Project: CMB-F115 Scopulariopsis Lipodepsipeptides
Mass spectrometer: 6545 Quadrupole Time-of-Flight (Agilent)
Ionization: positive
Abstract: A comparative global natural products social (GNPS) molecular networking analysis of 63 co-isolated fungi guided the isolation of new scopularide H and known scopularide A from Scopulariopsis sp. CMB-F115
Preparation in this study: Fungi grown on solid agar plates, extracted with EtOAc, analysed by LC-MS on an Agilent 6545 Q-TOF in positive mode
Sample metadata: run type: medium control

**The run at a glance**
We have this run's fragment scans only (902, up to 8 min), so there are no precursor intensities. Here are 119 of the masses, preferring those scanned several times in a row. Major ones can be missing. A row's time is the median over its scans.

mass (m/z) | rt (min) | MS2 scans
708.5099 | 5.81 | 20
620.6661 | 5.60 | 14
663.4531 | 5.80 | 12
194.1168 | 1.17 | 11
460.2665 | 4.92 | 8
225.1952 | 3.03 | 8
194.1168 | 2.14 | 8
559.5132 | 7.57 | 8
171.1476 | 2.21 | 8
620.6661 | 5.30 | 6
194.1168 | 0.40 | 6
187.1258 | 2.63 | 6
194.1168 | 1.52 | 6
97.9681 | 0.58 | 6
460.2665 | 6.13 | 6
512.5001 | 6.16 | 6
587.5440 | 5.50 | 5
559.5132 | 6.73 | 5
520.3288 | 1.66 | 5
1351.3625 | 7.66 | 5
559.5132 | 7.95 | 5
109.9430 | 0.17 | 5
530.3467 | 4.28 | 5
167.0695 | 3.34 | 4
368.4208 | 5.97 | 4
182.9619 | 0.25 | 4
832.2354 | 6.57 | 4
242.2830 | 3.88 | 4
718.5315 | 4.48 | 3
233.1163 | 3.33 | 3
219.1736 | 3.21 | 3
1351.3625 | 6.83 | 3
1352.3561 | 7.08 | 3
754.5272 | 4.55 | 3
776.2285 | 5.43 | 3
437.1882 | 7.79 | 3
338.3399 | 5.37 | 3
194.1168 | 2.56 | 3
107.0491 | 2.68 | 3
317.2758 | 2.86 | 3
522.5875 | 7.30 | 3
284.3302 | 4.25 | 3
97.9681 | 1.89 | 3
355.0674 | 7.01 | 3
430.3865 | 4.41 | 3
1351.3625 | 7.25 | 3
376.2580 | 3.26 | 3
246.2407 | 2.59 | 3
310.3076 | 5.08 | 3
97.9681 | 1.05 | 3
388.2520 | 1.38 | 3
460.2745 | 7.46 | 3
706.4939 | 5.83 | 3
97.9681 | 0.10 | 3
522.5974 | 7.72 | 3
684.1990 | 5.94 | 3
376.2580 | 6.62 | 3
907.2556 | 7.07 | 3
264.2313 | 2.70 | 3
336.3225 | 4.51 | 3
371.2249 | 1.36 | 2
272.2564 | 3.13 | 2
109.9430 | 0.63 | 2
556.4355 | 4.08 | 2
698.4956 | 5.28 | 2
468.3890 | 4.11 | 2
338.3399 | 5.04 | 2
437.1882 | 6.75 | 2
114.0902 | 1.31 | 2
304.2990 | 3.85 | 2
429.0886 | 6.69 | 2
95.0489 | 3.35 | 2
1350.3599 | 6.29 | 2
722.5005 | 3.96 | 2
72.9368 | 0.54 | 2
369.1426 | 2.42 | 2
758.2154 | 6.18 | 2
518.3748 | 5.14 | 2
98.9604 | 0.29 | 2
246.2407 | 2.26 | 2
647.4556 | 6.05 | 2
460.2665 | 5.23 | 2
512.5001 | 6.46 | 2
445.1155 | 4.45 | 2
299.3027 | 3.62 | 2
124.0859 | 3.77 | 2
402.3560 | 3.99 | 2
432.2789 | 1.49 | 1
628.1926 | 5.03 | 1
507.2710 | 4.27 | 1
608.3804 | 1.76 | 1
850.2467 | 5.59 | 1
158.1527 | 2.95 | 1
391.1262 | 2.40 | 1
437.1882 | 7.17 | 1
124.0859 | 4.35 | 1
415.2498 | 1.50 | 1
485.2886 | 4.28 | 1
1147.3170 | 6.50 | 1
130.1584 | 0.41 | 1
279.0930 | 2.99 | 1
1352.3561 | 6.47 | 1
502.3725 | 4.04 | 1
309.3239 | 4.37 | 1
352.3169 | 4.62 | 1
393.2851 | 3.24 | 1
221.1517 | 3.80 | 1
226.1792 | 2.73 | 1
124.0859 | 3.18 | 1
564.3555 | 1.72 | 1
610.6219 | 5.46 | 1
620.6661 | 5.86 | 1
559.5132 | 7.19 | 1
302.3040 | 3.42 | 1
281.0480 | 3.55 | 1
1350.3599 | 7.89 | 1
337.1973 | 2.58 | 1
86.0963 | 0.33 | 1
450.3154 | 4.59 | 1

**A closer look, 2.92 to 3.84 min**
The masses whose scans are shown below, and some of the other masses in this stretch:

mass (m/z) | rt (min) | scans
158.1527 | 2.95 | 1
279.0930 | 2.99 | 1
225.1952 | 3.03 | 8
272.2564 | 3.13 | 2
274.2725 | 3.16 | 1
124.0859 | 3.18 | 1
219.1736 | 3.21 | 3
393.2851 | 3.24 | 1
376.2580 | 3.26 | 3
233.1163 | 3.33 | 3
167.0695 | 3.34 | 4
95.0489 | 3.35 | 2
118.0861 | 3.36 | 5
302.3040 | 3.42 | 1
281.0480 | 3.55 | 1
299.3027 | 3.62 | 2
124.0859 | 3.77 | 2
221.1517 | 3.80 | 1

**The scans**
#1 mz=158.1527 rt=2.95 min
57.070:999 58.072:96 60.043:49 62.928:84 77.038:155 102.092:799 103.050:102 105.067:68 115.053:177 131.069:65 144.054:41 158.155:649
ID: C9H20NO+; most likely C9H19NO as [M+H]+. No structure assigned. Estimated probability 0.80.
Peaks: 57.070 = C4H9+; 60.043 = C2H6NO+; 102.092 = C5H12NO+; 158.155 = C9H20NO+ precursor
Structure candidates for C9H19NO [M+H]+, most likely first: N,N-dibutylformamide, CCCCN(C=O)CCCC, p=0.20; none of these, p=0.80

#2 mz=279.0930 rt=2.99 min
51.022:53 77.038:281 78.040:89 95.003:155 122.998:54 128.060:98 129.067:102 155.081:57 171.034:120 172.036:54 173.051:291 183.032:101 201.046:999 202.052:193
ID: [M+H]+ of C18H15OP; best candidate, uncertain: Triphenylphosphine oxide, O=P(c1ccccc1)(c1ccccc1)c1ccccc1. Estimated probability 0.70. Class: Benzene and substituted derivatives.
Peaks: 122.998 = C6H4OP+; 201.046 = C12H10OP+
Structure candidates for C18H15OP [M+H]+, most likely first: Triphenylphosphine oxide, O=P(c1ccccc1)(c1ccccc1)c1ccccc1, p=0.70; none of these, p=0.30

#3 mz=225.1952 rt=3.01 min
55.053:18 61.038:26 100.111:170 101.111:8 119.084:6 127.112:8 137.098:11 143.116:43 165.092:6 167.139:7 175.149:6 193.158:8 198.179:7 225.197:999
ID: Likely Dicyclohexylurea, O=C(NC1CCCCC1)NC1CCCCC1 (C13H24N2O, [M+H]+). This scan alone may not settle the call. Estimated probability 0.84.
Peaks: 55.053 = C4H7+; 100.111 = C6H14N+ (*NC1CCCCC1); 127.112 = C8H15O+; 225.197 = C13H25N2O+ precursor
Structure candidates for C13H24N2O [M+H]+, most likely first: Dicyclohexylurea, O=C(NC1CCCCC1)NC1CCCCC1, p=0.84; none of these, p=0.16

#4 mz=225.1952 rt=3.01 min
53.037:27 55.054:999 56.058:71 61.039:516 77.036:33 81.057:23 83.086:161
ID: Likely Dicyclohexylurea, O=C(NC1CCCCC1)NC1CCCCC1 (C13H24N2O, [M+H]+). Estimated probability 0.87.
Peaks: 55.054 = C4H7+; 83.086 = C6H11+ (*C1CCCCC1)
Structure candidates for C13H24N2O [M+H]+, most likely first: Dicyclohexylurea, O=C(NC1CCCCC1)NC1CCCCC1, p=0.87; none of these, p=0.13

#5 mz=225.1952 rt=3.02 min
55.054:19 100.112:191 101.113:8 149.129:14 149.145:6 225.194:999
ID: Likely Dicyclohexylurea, O=C(NC1CCCCC1)NC1CCCCC1 (C13H24N2O, [M+H]+). Estimated probability 0.90.
Peaks: 55.054 = C4H7+; 100.112 = C6H14N+ (*NC1CCCCC1); 225.194 = C13H25N2O+ precursor
Structure candidates for C13H24N2O [M+H]+, most likely first: Dicyclohexylurea, O=C(NC1CCCCC1)NC1CCCCC1, p=0.90; none of these, p=0.10

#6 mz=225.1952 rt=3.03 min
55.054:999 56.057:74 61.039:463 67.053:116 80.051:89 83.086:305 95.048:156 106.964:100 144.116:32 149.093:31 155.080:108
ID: Likely Dicyclohexylurea, O=C(NC1CCCCC1)NC1CCCCC1 (C13H24N2O, [M+H]+). Estimated probability 0.85.
Peaks: 55.054 = C4H7+; 67.053 = C5H7+; 83.086 = C6H11+ (*C1CCCCC1); 95.048 = C6H7O+
Structure candidates for C13H24N2O [M+H]+, most likely first: Dicyclohexylurea, O=C(NC1CCCCC1)NC1CCCCC1, p=0.85; none of these, p=0.15

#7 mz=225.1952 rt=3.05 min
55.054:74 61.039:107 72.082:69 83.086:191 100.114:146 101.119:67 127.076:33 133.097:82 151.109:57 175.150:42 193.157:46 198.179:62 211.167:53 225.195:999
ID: [M+H]+ of C13H24N2O; probably Dicyclohexylurea, O=C(NC1CCCCC1)NC1CCCCC1 or a near isomer.

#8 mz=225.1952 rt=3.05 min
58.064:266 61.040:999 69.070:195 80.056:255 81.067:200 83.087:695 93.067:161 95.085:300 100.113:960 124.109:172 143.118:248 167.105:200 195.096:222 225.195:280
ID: [M+H]+ of C13H24N2O; best candidate, uncertain: Dicyclohexylurea, O=C(NC1CCCCC1)NC1CCCCC1. Estimated probability 0.58. Class: Organic carbonic acids and derivatives.
Peaks: 58.064 = C3H8N+; 69.070 = C5H9+; 83.087 = C6H11+; 95.085 = C7H11+; 100.113 = C6H14N+; 143.118 = C7H15N2O+; 225.195 = C13H25N2O+ precursor
Structure candidates for C13H24N2O [M+H]+, most likely first: Dicyclohexylurea, O=C(NC1CCCCC1)NC1CCCCC1, p=0.58; none of these, p=0.42

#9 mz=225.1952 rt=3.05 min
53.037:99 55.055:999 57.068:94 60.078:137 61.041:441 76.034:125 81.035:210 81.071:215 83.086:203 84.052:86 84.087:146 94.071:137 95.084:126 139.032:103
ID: Tentatively Dicyclohexylurea, O=C(NC1CCCCC1)NC1CCCCC1 or a related isomer (C13H24N2O, [M+H]+). Estimated probability 0.60.
Peaks: 53.037 = C4H5+; 55.055 = C4H7+; 57.068 = C4H9+; 81.035 = C5H5O+; 81.071 = C6H9+; 83.086 = C6H11+; 95.084 = C7H11+
Structure candidates for C13H24N2O [M+H]+, most likely first: Dicyclohexylurea, O=C(NC1CCCCC1)NC1CCCCC1, p=0.39; none of these, p=0.61

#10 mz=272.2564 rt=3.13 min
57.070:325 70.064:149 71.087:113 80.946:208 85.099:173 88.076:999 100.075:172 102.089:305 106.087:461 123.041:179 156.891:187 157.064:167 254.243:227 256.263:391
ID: C16H34NO2+; most likely C16H33NO2 as [M+H]+. No structure assigned.

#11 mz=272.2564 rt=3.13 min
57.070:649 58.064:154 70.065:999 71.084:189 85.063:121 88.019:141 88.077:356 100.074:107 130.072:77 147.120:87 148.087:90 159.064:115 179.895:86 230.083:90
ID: C16H34NO2+; most likely C16H33NO2 as [M+H]+. No structure assigned. This scan alone may not settle the call. Estimated probability 0.84.
Peaks: 57.070 = C4H9+; 58.064 = C3H8N+; 70.065 = C4H8N+; 71.084 = C5H11+; 88.077 = C4H10NO+; 100.074 = C5H10NO+
Structure candidates for C16H33NO2 [M+H]+, most likely first: delmopinol, CCCC(CCC)CCCC1COCCN1CCO, p=0.10; CCCC1CCC(CCCN(CCO)CCO)CC1, p=0.05; none of these, p=0.85

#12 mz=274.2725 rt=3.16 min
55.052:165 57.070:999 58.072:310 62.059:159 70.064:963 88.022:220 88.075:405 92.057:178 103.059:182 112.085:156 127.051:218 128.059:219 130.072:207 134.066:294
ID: C16H36NO2+; most likely C16H35NO2 as [M+H]+. No structure assigned. Some main peaks are unassigned, so the spectrum may be mixed.

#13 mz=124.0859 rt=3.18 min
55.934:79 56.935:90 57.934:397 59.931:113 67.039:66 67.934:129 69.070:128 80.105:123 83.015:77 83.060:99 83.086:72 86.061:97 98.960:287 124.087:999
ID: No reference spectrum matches. No formula scored well. Low-mass fragments fit 69.070 C5H9+.

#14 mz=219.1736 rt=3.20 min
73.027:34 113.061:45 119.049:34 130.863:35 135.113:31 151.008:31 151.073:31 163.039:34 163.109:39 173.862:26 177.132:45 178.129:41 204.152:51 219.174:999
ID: Composition C15H23O+; not identified further. This scan alone may not settle the call.

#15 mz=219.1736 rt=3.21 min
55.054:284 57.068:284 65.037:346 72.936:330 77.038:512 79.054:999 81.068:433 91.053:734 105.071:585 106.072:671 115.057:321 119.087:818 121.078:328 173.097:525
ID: Composition C15H23O+; not identified further. Some main peaks are unassigned, so the spectrum may be mixed.

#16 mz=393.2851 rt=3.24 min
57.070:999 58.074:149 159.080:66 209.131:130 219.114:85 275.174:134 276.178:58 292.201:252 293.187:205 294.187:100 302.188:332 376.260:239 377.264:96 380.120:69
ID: [M+NH4]+ of C21H33N3O3; best candidate, uncertain: CC(C)(C)C(=O)Nc1cc(NC(=O)C(C)(C)C)cc(NC(=O)C(C)(C)C)c1. Estimated probability 0.69.
Peaks: 57.070 = C4H9+; 159.080 = C11H11O+; 209.131 = C16H17+; 219.114 = C12H15N2O2+; 275.174 = C16H23N2O2+; 292.201 = C16H26N3O2+; 293.187 = C16H25N2O3+; 376.260 = C21H34N3O3+
Structure candidates for C21H33N3O3 [M+NH4]+, most likely first: CC(C)(C)C(=O)Nc1cc(NC(=O)C(C)(C)C)cc(NC(=O)C(C)(C)C)c1, p=0.69; CC(C)(C)C(=O)Nc1cccc(NC(=O)C(C)(C)C)c1NC(=O)C(C)(C)C, p=0.04; none of these, p=0.27

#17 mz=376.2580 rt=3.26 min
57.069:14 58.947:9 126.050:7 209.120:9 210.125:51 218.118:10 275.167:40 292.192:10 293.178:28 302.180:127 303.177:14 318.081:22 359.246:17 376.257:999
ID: Elutes with scan 16, and together they fit one molecule, C21H33N3O3, as [M+NH4]+ there and [M+H]+ here. That would make the ion C21H34N3O3+.

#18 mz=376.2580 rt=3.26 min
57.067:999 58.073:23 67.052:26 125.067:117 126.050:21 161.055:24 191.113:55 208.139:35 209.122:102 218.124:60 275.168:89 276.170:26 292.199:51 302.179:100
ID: Appears at about the same time as scan 16, and together they fit one molecule, C21H33N3O3, as [M+NH4]+ there and [M+H]+ here. That would make the ion C21H34N3O3+.

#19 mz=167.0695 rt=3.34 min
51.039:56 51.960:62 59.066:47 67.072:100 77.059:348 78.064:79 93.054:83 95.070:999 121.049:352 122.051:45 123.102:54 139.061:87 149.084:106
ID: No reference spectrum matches. No formula scored well. Low-mass fragments fit 93.054 C3H9O3+.

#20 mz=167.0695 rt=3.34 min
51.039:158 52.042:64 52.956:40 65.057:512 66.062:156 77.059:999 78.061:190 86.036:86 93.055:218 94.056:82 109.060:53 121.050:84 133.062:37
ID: Tentative composition C9H11O3+.

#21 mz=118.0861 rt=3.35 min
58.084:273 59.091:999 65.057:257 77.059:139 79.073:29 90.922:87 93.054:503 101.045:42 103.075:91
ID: Tentative composition C5H12NO2+.

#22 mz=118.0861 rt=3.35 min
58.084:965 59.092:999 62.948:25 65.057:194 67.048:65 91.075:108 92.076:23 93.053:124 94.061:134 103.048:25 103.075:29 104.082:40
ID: Tentative composition C5H12NO2+. Some main peaks are unassigned, so the spectrum may be mixed.

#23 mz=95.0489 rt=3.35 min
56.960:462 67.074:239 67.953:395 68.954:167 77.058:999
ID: Tentative composition C6H7O+. Some main peaks are unassigned, so the spectrum may be mixed.

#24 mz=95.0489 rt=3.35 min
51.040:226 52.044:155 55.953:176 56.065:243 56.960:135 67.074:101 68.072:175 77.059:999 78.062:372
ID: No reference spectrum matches. No formula scored well. Losses from the precursor: HNCO to 52.044.

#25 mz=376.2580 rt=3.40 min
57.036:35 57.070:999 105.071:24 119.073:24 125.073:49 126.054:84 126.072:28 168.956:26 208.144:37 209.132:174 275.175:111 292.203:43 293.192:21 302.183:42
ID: Elutes with scan 16, and the two masses fit one molecule, C21H33N3O3, as [M+NH4]+ there and [M+H]+ here. Likely CC(C)(C)C(=O)Nc1cc(NC(=O)C(C)(C)C)cc(NC(=O)C(C)(C)C)c1 (C21H33N3O3, [M+H]+). Estimated probability 0.71. Class: Benzene and substituted derivatives.
Peaks: 57.070 = C4H9+ (*C(C)(C)C); 126.054 = C6H8NO2+; 275.175 = C16H23N2O2+ (*c1cc(NC(=O)C(C)(C)C)cc(NC(=O)C(C)(C)C)c1); 302.183 = C17H24N3O2+
Structure candidates for C21H33N3O3 [M+H]+, most likely first: CC(C)(C)C(=O)Nc1cc(NC(=O)C(C)(C)C)cc(NC(=O)C(C)(C)C)c1, p=0.71; none of these, p=0.29

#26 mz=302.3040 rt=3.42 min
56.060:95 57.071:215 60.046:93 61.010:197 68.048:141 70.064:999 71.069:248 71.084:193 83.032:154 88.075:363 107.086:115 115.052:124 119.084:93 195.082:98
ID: C18H40NO2+; most likely C18H39NO2 as [M+H]+. No structure assigned. Estimated probability 0.86. Class: Fatty Acyls.
Peaks: 57.071 = C4H9+; 68.048 = C4H6N+; 70.064 = C4H8N+; 71.084 = C5H11+; 88.075 = C4H10NO+; 107.086 = C8H11+
Structure candidates, most likely first: 2,2'-(Tetradecylimino)diethanol, CCCCCCCCCCCCCCN(CCO)CCO as [M+H]+, p=0.14; stearic acid, CCCCCCCCCCCCCCCCCC(=O)O as [M+NH4]+, p=0.05; none of these, p=0.81

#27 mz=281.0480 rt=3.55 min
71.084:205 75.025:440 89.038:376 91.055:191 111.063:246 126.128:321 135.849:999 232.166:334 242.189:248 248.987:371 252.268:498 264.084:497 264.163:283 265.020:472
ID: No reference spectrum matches. No formula scored well. Low-mass fragments fit 71.084 C5H11+.

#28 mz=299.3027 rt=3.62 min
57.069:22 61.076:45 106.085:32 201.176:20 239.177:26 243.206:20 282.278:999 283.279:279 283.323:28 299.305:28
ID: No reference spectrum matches. Candidate ion formulas, none certain: C18H39N2O+ 0.68. Top candidate: [M+H]+ of C18H38N2O. Under C18H39N2O+: peaks explained: 282.278 C18H36NO+, 61.076 C2H9N2+. Losses from the precursor: NH3 to 282.278.

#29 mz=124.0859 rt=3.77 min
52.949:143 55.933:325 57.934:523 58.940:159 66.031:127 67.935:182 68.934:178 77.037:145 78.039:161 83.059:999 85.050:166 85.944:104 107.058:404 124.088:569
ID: Tentative composition C6H10N3+. Some main peaks are unassigned, so the spectrum may be mixed.

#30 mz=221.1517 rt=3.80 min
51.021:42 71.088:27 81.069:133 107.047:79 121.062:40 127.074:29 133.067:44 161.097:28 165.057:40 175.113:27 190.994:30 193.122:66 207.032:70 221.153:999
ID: Tentative composition C14H21O2+. Estimated probability 0.57.
Peaks: 51.021 = C4H3+; 81.069 = C6H9+; 127.074 = C7H11O2+; 161.097 = C11H13O+; 175.113 = C12H15O+; 193.122 = C12H17O2+; 221.153 = C14H21O2+ precursor

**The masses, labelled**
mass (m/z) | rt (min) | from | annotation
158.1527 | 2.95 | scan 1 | probably C9H19NO [M+H]+
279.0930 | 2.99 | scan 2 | tentatively Triphenylphosphine oxide, C18H15OP [M+H]+, usually a lab contaminant
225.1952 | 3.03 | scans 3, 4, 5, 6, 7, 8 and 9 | likely Dicyclohexylurea, C13H24N2O [M+H]+, usually a lab contaminant
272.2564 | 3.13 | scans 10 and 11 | probably C16H33NO2 [M+H]+
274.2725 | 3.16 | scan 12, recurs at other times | probably C16H35NO2 [M+H]+ (the spectrum may be mixed) (perhaps background, or a peak's tail)
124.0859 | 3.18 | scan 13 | unknown
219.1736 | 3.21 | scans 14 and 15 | probably C15H23O+
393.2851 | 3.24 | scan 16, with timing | probably [M+NH4]+ of the molecule that gives 376.2580 (C21H33N3O3), usually a lab contaminant
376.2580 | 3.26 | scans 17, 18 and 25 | likely CC(C)(C)C(=O)Nc1cc(NC(=O)C(C)(C)C)cc(NC(=O)C(C)(C)C)c1, C21H33N3O3 [M+H]+, usually a lab contaminant
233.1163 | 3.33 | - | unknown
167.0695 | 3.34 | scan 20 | tentatively C9H11O3+
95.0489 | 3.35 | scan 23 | tentatively C6H7O+ (the spectrum may be mixed)
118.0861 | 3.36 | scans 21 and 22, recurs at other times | tentatively C5H12NO2+ (perhaps background, or a peak's tail)
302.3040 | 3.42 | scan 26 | probably C18H39NO2 [M+H]+
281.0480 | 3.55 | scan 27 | unknown
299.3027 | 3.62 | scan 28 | unknown
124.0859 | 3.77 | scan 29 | tentatively C6H10N3+ (the spectrum may be mixed)
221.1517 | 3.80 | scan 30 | tentatively C14H21O2+

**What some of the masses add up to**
- At 3.26 min, 2 masses probably come from one molecule, likely CC(C)(C)C(=O)Nc1cc(NC(=O)C(C)(C)C)cc(NC(=O)C(C)(C)C)c1 (C21H33N3O3), usually a lab contaminant: 376.2580 [M+H]+ and 393.2851 [M+NH4]+.